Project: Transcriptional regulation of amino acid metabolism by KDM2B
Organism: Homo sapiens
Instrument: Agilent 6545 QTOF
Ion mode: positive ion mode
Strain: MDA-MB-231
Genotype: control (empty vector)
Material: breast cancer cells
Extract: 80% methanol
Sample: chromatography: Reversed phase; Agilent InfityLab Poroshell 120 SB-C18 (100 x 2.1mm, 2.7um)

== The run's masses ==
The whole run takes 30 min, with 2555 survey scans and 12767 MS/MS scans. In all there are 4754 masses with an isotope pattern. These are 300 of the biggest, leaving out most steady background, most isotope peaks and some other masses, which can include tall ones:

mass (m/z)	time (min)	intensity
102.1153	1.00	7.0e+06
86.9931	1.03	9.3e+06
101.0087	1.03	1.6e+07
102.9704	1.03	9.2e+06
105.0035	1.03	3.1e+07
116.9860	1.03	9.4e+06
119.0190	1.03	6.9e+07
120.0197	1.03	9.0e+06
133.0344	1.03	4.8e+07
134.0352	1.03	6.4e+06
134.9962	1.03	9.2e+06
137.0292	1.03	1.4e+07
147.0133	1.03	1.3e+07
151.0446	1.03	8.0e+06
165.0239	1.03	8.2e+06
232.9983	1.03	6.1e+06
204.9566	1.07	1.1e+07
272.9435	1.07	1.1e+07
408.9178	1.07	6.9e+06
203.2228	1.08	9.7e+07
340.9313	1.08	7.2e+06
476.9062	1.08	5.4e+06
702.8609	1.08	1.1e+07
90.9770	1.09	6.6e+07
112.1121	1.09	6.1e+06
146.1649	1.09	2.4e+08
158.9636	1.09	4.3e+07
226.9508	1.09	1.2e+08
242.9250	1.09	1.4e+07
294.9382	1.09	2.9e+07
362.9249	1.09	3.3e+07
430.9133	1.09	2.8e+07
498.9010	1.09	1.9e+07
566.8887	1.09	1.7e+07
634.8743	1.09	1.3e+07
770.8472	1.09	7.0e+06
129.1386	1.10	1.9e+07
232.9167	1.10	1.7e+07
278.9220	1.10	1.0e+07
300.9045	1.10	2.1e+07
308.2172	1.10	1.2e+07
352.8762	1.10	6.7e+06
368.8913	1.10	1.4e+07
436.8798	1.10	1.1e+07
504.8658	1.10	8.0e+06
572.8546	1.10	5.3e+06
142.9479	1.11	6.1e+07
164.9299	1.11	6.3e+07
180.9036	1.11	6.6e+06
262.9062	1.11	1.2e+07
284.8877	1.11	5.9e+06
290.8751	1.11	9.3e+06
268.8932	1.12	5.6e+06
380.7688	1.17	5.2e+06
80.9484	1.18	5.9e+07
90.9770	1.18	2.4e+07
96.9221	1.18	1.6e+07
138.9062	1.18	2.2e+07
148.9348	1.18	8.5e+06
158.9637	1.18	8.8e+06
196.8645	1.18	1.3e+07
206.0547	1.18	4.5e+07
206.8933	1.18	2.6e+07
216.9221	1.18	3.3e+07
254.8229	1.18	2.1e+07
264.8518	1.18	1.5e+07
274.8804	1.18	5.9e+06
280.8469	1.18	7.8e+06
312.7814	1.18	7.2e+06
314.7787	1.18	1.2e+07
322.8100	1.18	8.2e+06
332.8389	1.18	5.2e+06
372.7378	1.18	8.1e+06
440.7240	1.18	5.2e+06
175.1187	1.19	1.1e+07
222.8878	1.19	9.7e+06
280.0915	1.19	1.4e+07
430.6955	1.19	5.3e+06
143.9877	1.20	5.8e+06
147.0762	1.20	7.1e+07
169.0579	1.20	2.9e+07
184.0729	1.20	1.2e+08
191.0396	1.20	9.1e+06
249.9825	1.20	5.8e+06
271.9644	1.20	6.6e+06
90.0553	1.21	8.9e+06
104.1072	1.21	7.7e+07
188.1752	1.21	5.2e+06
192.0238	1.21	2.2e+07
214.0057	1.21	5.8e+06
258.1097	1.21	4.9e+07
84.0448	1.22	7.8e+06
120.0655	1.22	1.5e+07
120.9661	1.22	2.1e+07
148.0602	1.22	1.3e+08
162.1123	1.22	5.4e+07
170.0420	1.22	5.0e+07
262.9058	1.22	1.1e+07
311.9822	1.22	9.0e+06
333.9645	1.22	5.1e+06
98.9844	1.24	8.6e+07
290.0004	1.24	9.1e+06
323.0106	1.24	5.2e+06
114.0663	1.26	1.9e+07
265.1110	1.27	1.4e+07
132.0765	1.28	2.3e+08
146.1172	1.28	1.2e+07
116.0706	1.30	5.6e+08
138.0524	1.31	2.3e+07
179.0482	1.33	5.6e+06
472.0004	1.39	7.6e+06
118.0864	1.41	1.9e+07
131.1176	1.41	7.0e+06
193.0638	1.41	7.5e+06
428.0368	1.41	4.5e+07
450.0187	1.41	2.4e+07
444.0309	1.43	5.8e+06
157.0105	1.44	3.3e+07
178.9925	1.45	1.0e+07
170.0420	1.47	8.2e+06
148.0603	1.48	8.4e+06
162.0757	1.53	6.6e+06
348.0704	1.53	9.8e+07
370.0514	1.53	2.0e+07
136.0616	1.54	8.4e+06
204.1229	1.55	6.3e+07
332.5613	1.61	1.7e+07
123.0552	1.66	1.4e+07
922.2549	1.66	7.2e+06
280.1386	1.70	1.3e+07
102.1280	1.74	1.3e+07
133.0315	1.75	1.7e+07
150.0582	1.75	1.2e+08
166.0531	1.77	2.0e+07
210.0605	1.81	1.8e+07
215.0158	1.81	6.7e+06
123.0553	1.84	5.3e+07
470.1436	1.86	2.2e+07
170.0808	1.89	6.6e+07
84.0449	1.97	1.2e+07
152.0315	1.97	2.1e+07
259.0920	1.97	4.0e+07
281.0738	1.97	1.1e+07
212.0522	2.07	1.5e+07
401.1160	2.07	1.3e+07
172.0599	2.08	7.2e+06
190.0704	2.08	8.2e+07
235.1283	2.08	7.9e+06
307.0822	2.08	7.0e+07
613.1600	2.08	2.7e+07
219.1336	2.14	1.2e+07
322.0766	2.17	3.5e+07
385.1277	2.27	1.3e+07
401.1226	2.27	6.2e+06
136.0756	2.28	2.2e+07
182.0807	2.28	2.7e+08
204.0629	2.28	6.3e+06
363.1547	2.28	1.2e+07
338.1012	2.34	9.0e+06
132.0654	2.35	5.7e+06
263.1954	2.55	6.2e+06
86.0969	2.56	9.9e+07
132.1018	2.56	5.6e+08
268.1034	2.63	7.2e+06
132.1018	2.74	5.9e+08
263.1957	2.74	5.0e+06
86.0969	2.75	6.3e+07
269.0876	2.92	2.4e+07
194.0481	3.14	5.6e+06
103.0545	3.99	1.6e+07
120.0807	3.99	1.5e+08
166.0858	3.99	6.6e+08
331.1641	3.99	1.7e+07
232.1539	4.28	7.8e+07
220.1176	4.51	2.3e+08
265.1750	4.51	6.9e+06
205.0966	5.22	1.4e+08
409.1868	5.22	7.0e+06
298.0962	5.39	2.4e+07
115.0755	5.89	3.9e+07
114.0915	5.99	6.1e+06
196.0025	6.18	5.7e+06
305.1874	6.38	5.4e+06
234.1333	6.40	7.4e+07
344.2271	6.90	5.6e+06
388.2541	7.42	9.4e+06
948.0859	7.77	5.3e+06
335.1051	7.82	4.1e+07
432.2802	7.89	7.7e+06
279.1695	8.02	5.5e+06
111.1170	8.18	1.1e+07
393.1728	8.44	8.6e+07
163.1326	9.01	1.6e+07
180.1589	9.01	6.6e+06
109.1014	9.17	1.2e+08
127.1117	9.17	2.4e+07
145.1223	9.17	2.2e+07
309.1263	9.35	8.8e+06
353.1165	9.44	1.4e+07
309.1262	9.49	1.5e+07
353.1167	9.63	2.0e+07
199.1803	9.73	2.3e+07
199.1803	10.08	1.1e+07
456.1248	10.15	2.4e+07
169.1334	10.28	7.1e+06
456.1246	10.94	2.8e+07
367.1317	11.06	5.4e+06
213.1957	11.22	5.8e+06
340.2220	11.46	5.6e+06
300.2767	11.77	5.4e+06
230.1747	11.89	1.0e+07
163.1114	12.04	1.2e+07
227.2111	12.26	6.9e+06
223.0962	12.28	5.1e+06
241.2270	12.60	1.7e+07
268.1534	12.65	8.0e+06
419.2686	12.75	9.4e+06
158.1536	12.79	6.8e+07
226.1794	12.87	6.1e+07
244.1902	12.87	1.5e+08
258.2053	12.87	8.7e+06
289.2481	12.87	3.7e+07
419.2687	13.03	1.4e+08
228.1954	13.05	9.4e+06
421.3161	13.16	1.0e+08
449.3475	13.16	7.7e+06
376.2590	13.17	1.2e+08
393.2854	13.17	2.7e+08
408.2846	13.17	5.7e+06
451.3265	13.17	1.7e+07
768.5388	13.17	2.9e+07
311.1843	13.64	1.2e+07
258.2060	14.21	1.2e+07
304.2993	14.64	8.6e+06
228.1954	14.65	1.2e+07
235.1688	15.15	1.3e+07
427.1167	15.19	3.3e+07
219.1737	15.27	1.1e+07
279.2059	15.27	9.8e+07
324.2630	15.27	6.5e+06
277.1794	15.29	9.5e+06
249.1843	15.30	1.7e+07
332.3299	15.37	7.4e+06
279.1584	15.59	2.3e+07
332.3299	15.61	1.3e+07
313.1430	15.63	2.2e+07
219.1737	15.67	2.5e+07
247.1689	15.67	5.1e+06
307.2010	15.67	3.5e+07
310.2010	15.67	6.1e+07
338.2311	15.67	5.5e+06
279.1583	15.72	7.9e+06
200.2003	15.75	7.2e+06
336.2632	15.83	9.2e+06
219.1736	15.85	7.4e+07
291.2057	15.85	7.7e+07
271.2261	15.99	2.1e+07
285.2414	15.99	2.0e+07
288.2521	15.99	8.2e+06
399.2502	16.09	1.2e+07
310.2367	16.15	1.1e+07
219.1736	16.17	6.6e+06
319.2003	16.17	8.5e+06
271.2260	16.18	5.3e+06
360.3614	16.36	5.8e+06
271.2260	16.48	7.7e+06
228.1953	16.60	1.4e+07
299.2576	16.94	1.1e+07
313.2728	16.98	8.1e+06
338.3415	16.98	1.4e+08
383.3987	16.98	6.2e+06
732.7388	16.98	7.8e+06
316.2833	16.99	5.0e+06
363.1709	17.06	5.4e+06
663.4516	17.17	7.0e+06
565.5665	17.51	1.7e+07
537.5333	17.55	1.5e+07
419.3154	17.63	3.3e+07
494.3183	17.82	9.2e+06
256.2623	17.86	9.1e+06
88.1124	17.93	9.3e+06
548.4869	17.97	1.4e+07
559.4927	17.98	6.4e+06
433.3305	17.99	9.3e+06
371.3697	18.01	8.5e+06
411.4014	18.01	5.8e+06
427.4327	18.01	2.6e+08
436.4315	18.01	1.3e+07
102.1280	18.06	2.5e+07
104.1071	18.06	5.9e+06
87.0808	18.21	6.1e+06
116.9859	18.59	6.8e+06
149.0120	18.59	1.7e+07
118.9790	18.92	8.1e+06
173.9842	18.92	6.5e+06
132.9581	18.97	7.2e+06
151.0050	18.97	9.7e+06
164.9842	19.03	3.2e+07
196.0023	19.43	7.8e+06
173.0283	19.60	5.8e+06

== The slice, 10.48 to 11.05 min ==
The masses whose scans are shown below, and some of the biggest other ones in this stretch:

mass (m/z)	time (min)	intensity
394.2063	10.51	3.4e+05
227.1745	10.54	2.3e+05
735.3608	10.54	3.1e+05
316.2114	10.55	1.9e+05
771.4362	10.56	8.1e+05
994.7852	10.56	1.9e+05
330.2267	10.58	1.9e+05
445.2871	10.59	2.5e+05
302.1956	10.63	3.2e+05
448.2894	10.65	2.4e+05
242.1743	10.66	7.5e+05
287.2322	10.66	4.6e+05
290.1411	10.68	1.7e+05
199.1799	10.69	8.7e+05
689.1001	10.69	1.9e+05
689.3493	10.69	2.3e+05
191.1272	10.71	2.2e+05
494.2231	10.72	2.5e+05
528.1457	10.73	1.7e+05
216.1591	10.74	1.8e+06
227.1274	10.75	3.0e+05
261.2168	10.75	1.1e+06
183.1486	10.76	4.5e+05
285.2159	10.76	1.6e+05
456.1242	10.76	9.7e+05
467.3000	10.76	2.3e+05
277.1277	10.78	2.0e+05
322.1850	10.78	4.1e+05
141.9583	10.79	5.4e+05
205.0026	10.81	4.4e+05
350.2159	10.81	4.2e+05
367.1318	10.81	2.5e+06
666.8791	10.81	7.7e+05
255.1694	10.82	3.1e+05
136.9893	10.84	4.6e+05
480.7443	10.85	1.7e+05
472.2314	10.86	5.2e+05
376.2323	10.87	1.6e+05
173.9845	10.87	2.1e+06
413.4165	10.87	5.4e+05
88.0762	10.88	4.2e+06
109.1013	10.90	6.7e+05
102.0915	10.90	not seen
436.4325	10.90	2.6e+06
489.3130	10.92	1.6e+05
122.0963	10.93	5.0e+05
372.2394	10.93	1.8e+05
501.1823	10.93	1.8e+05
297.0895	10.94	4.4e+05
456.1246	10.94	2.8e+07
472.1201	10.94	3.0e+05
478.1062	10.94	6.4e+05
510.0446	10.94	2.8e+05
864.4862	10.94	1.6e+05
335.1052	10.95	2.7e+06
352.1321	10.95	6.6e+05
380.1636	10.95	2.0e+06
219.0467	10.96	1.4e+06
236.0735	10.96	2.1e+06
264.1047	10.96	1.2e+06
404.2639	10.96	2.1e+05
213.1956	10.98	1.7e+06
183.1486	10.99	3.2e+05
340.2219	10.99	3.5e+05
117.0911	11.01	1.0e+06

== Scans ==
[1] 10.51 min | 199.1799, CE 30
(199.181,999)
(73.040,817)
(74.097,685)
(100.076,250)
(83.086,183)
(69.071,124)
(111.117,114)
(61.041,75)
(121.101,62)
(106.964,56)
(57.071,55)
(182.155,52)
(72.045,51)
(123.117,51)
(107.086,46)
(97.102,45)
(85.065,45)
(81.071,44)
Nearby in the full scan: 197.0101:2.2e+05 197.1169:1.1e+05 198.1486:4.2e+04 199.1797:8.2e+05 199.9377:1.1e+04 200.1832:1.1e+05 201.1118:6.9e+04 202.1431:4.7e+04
C11H23N2O+; most likely C11H22N2O as [M+H]+. No structure assigned. Estimated probability 0.91.
Assigned peaks: 57.071: C4H9+ | 69.071: C5H9+ | 72.045: C3H6NO+ | 73.040: C2H5N2O+ | 74.097: C4H12N+ | 81.071: C6H9+ | 83.086: C6H11+ | 85.065: C5H9O+ | 97.102: C7H13+ | 100.076: C5H10NO+ | 107.086: C8H11+ | 111.117: C8H15+ | 121.101: C9H13+ | 123.117: C9H15+ | 182.155: C11H20NO+ | 199.181: precursor
Ranked candidates for C11H22N2O [M+H]+: 3-cyclohexyl-1,1-diethylurea, CCN(CC)C(=O)NC1CCCCC1: 10% | not listed: 90%

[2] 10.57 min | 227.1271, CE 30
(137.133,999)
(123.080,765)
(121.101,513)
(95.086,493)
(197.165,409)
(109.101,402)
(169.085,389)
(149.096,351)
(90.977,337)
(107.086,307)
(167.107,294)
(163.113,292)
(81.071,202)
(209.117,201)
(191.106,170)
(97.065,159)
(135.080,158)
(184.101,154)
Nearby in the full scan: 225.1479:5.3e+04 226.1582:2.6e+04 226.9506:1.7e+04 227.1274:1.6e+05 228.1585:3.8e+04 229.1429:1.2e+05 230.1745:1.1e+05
C12H19O4+; most likely C12H18O4 as [M+H]+. No structure assigned. Estimated probability 0.93.
Assigned peaks: 81.071: C6H9+ | 95.086: C7H11+ | 97.065: C6H9O+ | 107.086: C8H11+ | 109.101: C8H13+ | 121.101: C9H13+ | 123.080: C8H11O+ | 135.080: C9H11O+ | 137.133: C10H17+ | 149.096: C10H13O+ | 163.113: C11H15O+ | 167.107: C10H15O2+ | 209.117: C12H17O3+
Ranked candidates for C12H18O4 [M+H]+: bis(prop-2-enyl) hexanedioate, C=CCOC(=O)CCCCC(=O)OCC=C: 8% | [(2E,6E)-8-acetyloxyocta-2,6-dienyl] acetate, CC(=O)OCC=CCCC=CCOC(C)=O: 4% | Pesthetoxin, CCCCCCC1OC(=O)C(C(C)=O)=C1O: 4% | not listed: 84%

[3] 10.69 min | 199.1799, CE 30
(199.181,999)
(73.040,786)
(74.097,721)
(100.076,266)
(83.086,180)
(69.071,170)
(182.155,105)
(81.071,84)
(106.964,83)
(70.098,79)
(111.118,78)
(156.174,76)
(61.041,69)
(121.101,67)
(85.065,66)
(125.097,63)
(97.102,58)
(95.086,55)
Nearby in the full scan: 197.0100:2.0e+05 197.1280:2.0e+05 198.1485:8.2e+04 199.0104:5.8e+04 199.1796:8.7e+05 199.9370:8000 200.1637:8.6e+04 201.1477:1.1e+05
C11H23N2O+; most likely C11H22N2O as [M+H]+. No structure assigned. Estimated probability 0.90.
Assigned peaks: 69.071: C5H9+ | 73.040: C2H5N2O+ | 74.097: C4H12N+ | 81.071: C6H9+ | 83.086: C6H11+ | 85.065: C5H9O+ | 95.086: C7H11+ | 97.102: C7H13+ | 100.076: C5H10NO+ | 111.118: C8H15+ | 121.101: C9H13+ | 125.097: C8H13O+ | 182.155: C11H20NO+ | 199.181: precursor
Ranked candidates for C11H22N2O [M+H]+: 3-cyclohexyl-1,1-diethylurea, CCN(CC)C(=O)NC1CCCCC1: 10% | not listed: 90%

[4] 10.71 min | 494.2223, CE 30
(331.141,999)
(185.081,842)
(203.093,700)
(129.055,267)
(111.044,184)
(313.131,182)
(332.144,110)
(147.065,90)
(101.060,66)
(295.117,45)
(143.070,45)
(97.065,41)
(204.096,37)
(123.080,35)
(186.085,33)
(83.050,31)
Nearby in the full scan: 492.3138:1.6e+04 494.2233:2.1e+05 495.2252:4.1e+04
Composition C21H36NO12+; not identified further. Estimated probability 0.99.
Assigned peaks: 97.065: C6H9O+ | 101.060: C5H9O2+ | 111.044: C6H7O2+ | 129.055: C6H9O3+ | 143.070: C7H11O3+ | 147.065: C6H11O4+ | 185.081: C9H13O4+ | 203.093: C9H15O5+

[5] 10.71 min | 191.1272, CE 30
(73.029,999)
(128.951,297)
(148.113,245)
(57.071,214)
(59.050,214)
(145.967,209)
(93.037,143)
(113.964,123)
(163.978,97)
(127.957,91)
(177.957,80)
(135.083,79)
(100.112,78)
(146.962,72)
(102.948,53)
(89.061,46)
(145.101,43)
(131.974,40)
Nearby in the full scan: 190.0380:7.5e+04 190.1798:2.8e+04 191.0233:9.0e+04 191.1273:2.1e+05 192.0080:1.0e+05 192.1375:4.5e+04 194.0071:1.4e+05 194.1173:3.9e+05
C9H19O4+; most likely C9H18O4 as [M+H]+. No structure assigned. Estimated probability 0.83.
Assigned peaks: 57.071: C4H9+ | 59.050: C3H7O+ | 73.029: C3H5O2+ | 89.061: C4H9O2+

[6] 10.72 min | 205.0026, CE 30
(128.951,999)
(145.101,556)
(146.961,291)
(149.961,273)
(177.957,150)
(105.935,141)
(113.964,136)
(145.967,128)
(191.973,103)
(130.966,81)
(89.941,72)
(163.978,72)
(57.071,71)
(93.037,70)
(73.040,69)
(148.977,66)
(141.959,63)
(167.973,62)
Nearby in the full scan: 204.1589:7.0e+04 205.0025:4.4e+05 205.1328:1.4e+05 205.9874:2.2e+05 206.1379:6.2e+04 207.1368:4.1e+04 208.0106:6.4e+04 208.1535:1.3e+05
Reads as inorganic or metal-containing ion. Estimated probability 0.80.

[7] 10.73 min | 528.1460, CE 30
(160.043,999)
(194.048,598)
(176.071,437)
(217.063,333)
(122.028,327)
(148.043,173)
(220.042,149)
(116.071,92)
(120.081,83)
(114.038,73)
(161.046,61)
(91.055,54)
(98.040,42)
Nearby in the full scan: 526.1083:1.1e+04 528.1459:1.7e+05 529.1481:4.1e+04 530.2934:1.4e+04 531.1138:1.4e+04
Low-mass fragments fit 120.081 C8H10N+, 116.071 C5H10NO2+.

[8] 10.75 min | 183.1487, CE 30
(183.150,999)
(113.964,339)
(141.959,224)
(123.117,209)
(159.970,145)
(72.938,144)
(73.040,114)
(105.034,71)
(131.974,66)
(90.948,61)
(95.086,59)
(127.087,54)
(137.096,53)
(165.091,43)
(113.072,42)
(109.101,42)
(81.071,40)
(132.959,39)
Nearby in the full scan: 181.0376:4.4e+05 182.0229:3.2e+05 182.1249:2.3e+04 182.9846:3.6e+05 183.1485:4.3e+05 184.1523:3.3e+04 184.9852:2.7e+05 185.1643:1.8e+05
Tentative composition C10H19N2O+.

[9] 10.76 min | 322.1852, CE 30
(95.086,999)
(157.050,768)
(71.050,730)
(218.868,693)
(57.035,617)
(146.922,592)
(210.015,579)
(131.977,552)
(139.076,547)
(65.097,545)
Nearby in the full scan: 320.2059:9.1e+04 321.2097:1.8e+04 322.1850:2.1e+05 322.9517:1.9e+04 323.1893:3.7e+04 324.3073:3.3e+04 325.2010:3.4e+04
Tentative composition C14H28NO7+. A better scan would help confirm this. Estimated probability 0.72.
Assigned peaks: 57.035: C3H5O+ | 71.050: C4H7O+ | 95.086: C7H11+ | 139.076: C8H11O2+ | 157.050: C7H9O4+

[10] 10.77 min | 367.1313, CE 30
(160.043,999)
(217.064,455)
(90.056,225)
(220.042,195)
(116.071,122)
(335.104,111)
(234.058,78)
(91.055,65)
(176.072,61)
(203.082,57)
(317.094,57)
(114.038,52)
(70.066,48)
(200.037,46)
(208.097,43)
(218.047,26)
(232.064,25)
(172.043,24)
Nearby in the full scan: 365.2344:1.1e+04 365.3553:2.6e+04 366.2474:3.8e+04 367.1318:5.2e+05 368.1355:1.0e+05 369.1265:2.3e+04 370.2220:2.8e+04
[M+H]+ of C17H22N2O5S, probably COC(=O)C(NC(=O)Cc1ccccc1)C1NC(C(=O)O)C(C)(C)S1. Estimated probability 0.72. Likely class: Carboxylic acids and derivatives.
Assigned peaks: 70.066: C4H8N+ | 90.056: C3H8NO2+ | 91.055: C7H7+ benzyl/tropylium | 114.038: C5H8NS+ | 116.071: C5H10NO2+ | 160.043: C6H10NO2S+ from *C1NC(C(=O)O)C(C)(C)S1 | 176.072: C10H10NO2+ | 203.082: C11H11N2O2+ | 208.097: C11H14NO3+ from *C(NC(=O)Cc1ccccc1)C(=O)OC | 234.058: C12H12NO2S+
Ranked candidates for C17H22N2O5S [M+H]+: COC(=O)C(NC(=O)Cc1ccccc1)C1NC(C(=O)O)C(C)(C)S1: 72% | not listed: 28%

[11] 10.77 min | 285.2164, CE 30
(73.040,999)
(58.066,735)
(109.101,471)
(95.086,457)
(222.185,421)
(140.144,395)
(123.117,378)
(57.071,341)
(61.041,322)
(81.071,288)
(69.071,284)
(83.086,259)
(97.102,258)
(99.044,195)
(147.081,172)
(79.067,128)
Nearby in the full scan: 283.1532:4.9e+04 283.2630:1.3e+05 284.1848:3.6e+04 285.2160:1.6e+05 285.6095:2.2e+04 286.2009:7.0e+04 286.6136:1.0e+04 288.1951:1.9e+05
Low-mass fragments fit 140.144 C9H18N+, 109.101 C8H13+, 99.044 C5H7O2+, 97.102 C7H13+, 95.086 C7H11+, 83.086 C6H11+, 73.040 C2H5N2O+, 57.071 C4H9+.

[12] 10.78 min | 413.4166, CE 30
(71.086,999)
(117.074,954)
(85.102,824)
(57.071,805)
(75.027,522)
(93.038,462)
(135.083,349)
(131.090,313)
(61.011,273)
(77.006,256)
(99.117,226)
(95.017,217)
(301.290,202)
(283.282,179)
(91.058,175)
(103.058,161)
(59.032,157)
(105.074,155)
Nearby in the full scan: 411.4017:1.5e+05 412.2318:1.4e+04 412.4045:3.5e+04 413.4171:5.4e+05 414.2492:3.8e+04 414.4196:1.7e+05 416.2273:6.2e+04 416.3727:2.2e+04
Tentative formulas, best first: C27H57S+, score 0.09. Low-mass fragments fit 99.117 C7H15+, 85.102 C6H13+, 71.086 C5H11+.

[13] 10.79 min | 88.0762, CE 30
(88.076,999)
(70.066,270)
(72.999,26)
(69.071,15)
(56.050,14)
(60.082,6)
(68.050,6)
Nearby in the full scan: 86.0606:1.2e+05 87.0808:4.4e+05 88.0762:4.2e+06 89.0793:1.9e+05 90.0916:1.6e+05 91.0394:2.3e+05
Composition C4H10NO+; not identified further. Estimated probability 0.92.
Assigned peaks: 56.050: C3H6N+ | 70.066: C4H8N+ | 88.076: precursor
Ranked candidates: Diethanolamine, OCCNCCO as [M+H-H2O]+: 28% | 1,2-dimethylaziridin-2-ol, CN1CC1(C)O as [M+H]+: 5% | 2-(1-Aziridinyl)ethanol, OCCN1CC1 as [M+H]+: 4% | not listed: 63%

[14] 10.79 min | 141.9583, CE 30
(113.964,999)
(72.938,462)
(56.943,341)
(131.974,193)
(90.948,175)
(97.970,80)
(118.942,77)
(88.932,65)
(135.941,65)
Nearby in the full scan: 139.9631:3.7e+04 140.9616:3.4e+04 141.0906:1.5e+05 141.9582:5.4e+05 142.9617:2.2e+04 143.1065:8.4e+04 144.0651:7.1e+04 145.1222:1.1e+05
Reads as inorganic or metal-containing ion. Estimated probability 0.80.

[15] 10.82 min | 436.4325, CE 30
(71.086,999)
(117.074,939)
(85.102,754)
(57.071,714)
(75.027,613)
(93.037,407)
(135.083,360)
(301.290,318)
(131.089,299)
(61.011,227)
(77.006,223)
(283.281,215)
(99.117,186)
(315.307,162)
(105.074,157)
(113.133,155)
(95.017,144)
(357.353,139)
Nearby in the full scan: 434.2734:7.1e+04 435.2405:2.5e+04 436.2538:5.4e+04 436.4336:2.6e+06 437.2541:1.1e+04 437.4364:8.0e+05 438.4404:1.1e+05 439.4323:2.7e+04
Low-mass fragments fit 113.133 C8H17+, 99.117 C7H15+, 85.102 C6H13+, 71.086 C5H11+.

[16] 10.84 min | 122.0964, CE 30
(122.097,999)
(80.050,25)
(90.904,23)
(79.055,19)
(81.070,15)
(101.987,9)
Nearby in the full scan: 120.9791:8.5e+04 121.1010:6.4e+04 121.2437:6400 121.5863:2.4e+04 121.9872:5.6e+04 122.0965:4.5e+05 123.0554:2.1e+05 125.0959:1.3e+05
Composition C8H12N+; not identified further. Estimated probability 0.92.
Assigned peaks: 79.055: C6H7+ | 80.050: C5H6N+ | 81.070: C6H9+ | 122.097: precursor

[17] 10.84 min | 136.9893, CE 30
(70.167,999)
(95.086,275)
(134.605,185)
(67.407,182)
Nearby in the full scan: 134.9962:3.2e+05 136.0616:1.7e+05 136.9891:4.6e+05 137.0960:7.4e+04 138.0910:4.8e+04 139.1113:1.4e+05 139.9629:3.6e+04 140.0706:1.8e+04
Reads as iron adduct ion (FeC2H9O3+). A better scan would help confirm this. Estimated probability 0.95.

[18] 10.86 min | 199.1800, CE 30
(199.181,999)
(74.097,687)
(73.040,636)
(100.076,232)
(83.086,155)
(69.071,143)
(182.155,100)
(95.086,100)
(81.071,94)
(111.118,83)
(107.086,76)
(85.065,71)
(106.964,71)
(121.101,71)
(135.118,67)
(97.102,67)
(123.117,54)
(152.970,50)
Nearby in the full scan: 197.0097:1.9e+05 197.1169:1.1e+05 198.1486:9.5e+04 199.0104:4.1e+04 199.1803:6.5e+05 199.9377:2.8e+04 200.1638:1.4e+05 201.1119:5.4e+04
C11H23N2O+; most likely C11H22N2O as [M+H]+. No structure assigned. Estimated probability 0.90.
Assigned peaks: 69.071: C5H9+ | 73.040: C2H5N2O+ | 74.097: C4H12N+ | 81.071: C6H9+ | 83.086: C6H11+ | 85.065: C5H9O+ | 95.086: C7H11+ | 97.102: C7H13+ | 100.076: C5H10NO+ | 107.086: C8H11+ | 111.118: C8H15+ | 121.101: C9H13+ | 123.117: C9H15+ | 135.118: C10H15+ | 182.155: C11H20NO+ | 199.181: precursor
Ranked candidates for C11H22N2O [M+H]+: 3-cyclohexyl-1,1-diethylurea, CCN(CC)C(=O)NC1CCCCC1: 10% | not listed: 90%

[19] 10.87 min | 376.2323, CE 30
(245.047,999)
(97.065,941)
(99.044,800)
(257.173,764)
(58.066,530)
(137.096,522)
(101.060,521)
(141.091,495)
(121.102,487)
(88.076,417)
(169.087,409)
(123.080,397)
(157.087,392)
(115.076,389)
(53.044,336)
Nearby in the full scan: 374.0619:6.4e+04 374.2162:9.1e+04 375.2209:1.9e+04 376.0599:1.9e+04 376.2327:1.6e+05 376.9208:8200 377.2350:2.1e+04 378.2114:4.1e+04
Tentative composition C18H34NO7+. Estimated probability 0.81.
Assigned peaks: 97.065: C6H9O+ | 99.044: C5H7O2+ | 101.060: C5H9O2+ | 115.076: C6H11O2+ | 121.102: C9H13+ | 123.080: C8H11O+ | 137.096: C9H13O+ | 141.091: C8H13O2+ | 157.087: C8H13O3+ | 169.087: C9H13O3+

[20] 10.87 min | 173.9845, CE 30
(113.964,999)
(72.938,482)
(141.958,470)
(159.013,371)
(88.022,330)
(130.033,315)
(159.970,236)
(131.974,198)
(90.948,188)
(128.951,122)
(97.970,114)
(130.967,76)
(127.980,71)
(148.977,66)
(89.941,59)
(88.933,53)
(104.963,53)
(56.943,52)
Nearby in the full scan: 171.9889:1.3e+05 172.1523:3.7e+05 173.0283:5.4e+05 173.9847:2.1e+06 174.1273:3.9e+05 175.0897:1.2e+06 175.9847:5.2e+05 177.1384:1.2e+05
Reads as inorganic or metal-containing ion. Estimated probability 0.80.

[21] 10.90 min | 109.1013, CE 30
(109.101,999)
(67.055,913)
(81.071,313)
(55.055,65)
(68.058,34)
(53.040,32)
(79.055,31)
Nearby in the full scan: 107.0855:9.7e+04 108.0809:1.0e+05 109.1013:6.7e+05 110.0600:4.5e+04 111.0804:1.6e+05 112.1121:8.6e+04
Composition C8H13+; not identified further. Possibly formed in the source. Estimated probability 1.00.
Assigned peaks: 55.055: C4H7+ | 67.055: C5H7+ | 81.071: C6H9+ | 109.101: precursor

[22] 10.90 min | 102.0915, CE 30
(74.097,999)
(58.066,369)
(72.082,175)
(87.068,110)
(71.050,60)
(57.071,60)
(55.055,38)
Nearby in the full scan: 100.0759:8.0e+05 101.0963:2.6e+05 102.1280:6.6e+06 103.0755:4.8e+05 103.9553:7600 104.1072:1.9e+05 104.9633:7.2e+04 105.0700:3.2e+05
Composition C5H12NO+; not identified further. Estimated probability 0.94.
Assigned peaks: 57.071: C4H9+ | 58.066: C3H8N+ | 71.050: C4H7O+ | 72.082: C4H10N+ | 74.097: C4H12N+

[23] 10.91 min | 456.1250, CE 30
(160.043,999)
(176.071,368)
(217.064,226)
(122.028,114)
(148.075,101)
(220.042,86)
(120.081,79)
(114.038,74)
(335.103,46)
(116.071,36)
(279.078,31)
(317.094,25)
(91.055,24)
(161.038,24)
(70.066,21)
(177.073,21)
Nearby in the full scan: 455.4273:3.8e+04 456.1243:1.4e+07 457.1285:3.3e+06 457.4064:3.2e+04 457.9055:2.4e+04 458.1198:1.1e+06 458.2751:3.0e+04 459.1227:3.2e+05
[M+H]+ of C19H25N3O6S2; a weak lead is benzylpenicilloyl-cysteine, CC1(C)SC(C(NC(=O)Cc2ccccc2)C(=O)NC(CS)C(=O)O)NC1C(=O)O or something close to it. Estimated probability 0.61.
Assigned peaks: 114.038: C5H8NS+ | 120.081: C8H10N+ | 122.028: C3H8NO2S+ | 160.043: C6H10NO2S+ | 176.071: C10H10NO2+

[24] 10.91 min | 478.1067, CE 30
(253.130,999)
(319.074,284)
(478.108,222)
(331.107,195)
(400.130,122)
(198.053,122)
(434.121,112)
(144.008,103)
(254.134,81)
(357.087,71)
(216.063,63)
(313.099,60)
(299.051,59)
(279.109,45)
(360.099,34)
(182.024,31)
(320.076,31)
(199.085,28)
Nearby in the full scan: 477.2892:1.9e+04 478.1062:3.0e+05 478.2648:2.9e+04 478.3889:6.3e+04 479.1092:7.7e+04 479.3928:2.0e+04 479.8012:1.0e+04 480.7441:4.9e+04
Elutes with scan 23, and together they fit one molecule, C19H25N3O6S2, as [M+H]+ there and [M+Na]+ here. That would make the ion C19H25N3NaO6S2+.

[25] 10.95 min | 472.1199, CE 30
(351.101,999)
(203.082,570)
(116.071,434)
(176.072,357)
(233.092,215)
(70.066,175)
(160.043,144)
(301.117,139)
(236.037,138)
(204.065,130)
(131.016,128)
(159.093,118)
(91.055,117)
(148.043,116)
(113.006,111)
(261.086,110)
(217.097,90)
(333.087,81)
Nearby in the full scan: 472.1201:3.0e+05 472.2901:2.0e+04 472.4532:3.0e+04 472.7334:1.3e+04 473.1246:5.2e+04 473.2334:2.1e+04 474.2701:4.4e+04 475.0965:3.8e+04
C19H26N3O7S2+; most likely C19H25N3O7S2 as [M+H]+. No structure assigned. Estimated probability 0.90.
Assigned peaks: 70.066: C4H8N+ | 91.055: C7H7+ | 113.006: C5H5OS+ | 116.071: C5H10NO2+ | 148.043: C5H10NO2S+ | 159.093: C10H11N2+ | 160.043: C6H10NO2S+ | 176.072: C10H10NO2+ | 203.082: C11H11N2O2+ | 204.065: C11H10NO3+ | 217.097: C12H13N2O2+ | 233.092: C12H13N2O3+
Ranked candidates for C19H25N3O7S2 [M+H]+: CC1(C)C(C(=O)O)NC(C(NC(=O)Cc2ccccc2)C(=O)NC(CS)C(=O)O)S1=O (in silico): 21% | not listed: 79%

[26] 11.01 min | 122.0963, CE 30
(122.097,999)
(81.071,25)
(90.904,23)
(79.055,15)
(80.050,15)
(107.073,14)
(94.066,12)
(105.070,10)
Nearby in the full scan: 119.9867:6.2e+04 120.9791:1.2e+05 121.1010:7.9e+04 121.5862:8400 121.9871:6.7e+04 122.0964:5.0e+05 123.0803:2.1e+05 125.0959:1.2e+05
Composition C8H12N+; not identified further. Estimated probability 0.95.
Assigned peaks: 79.055: C6H7+ | 80.050: C5H6N+ | 81.071: C6H9+ | 94.066: C6H8N+ | 105.070: C8H9+ | 107.073: C7H9N+• | 122.097: precursor

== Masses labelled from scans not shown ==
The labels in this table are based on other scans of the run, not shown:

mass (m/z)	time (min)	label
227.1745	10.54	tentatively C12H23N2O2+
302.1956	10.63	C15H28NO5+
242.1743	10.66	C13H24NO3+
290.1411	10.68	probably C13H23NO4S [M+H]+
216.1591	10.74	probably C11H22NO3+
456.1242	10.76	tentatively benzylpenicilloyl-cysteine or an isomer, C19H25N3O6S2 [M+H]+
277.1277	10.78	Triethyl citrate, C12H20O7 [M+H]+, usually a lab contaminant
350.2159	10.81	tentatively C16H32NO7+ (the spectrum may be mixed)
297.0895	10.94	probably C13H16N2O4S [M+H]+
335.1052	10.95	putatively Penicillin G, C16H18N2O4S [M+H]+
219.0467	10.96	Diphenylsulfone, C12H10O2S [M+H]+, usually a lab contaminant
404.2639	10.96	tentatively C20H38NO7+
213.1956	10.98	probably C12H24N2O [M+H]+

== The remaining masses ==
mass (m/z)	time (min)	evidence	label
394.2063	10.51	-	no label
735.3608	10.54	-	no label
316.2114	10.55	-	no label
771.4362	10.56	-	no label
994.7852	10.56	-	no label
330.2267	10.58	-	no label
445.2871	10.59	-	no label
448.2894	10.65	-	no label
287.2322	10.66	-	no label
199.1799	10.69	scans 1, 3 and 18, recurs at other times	probably C11H22N2O [M+H]+ (perhaps background, or a peak's tail)
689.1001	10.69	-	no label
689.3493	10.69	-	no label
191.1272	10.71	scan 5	probably C9H18O4 [M+H]+
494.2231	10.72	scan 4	C21H36NO12+
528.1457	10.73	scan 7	no label
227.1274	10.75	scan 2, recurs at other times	probably C12H18O4 [M+H]+ (perhaps background, or a peak's tail)
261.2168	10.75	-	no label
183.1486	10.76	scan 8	tentatively C10H19N2O+
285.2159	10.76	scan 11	no label
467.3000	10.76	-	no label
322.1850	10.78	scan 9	tentatively C14H28NO7+
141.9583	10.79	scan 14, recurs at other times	probably an inorganic or metal-containing ion (perhaps background, or a peak's tail)
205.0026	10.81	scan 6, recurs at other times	probably an inorganic or metal-containing ion (perhaps background, or a peak's tail)
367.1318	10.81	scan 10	likely COC(=O)C(NC(=O)Cc1ccccc1)C1NC(C(=O)O)C(C)(C)S1, C17H22N2O5S [M+H]+
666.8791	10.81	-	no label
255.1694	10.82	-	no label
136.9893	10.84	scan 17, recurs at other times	probably an iron adduct ion (perhaps background, or a peak's tail)
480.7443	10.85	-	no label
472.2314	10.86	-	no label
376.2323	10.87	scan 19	tentatively C18H34NO7+
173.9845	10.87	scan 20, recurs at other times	probably an inorganic or metal-containing ion (perhaps background, or a peak's tail)
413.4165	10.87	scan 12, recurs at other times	no label (perhaps background, or a peak's tail)
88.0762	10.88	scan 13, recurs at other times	C4H10NO+ (perhaps background, or a peak's tail)
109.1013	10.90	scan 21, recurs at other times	C8H13+ (perhaps background, or a peak's tail)
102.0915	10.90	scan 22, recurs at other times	C5H12NO+ (not in the survey scan, so doubtful) (perhaps background, or a peak's tail)
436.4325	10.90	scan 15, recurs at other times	no label (perhaps background, or a peak's tail)
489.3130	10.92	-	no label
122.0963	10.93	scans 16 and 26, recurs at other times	C8H12N+ (perhaps background, or a peak's tail)
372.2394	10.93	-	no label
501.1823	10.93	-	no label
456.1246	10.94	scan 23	tentatively benzylpenicilloyl-cysteine or an isomer, C19H25N3O6S2 [M+H]+
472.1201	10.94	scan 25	probably C19H25N3O7S2 [M+H]+
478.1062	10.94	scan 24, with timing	probably [M+Na]+ of the molecule that gives 456.1246 (tentatively benzylpenicilloyl-cysteine or an isomer)
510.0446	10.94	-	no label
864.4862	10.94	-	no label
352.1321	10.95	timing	probably [M+NH4]+ of the molecule that gives 335.1052 (putatively Penicillin G)
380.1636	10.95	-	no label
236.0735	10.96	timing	probably [M+NH4]+ of the molecule that gives 219.0467 (Diphenylsulfone), usually a lab contaminant
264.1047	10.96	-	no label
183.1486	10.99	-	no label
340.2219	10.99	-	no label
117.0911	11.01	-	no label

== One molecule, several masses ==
- At 10.94 min, 2 masses probably come from one molecule, tentatively benzylpenicilloyl-cysteine or an isomer (C19H25N3O6S2): 456.1246 [M+H]+ and 478.1062 [M+Na]+.
- At 10.95 min, 2 masses probably come from one molecule, putatively Penicillin G (C16H18N2O4S): 335.1052 [M+H]+ and 352.1321 [M+NH4]+.
- At 10.96 min, 2 masses probably come from one molecule, Diphenylsulfone (C12H10O2S), usually a lab contaminant: 219.0467 [M+H]+ and 236.0735 [M+NH4]+.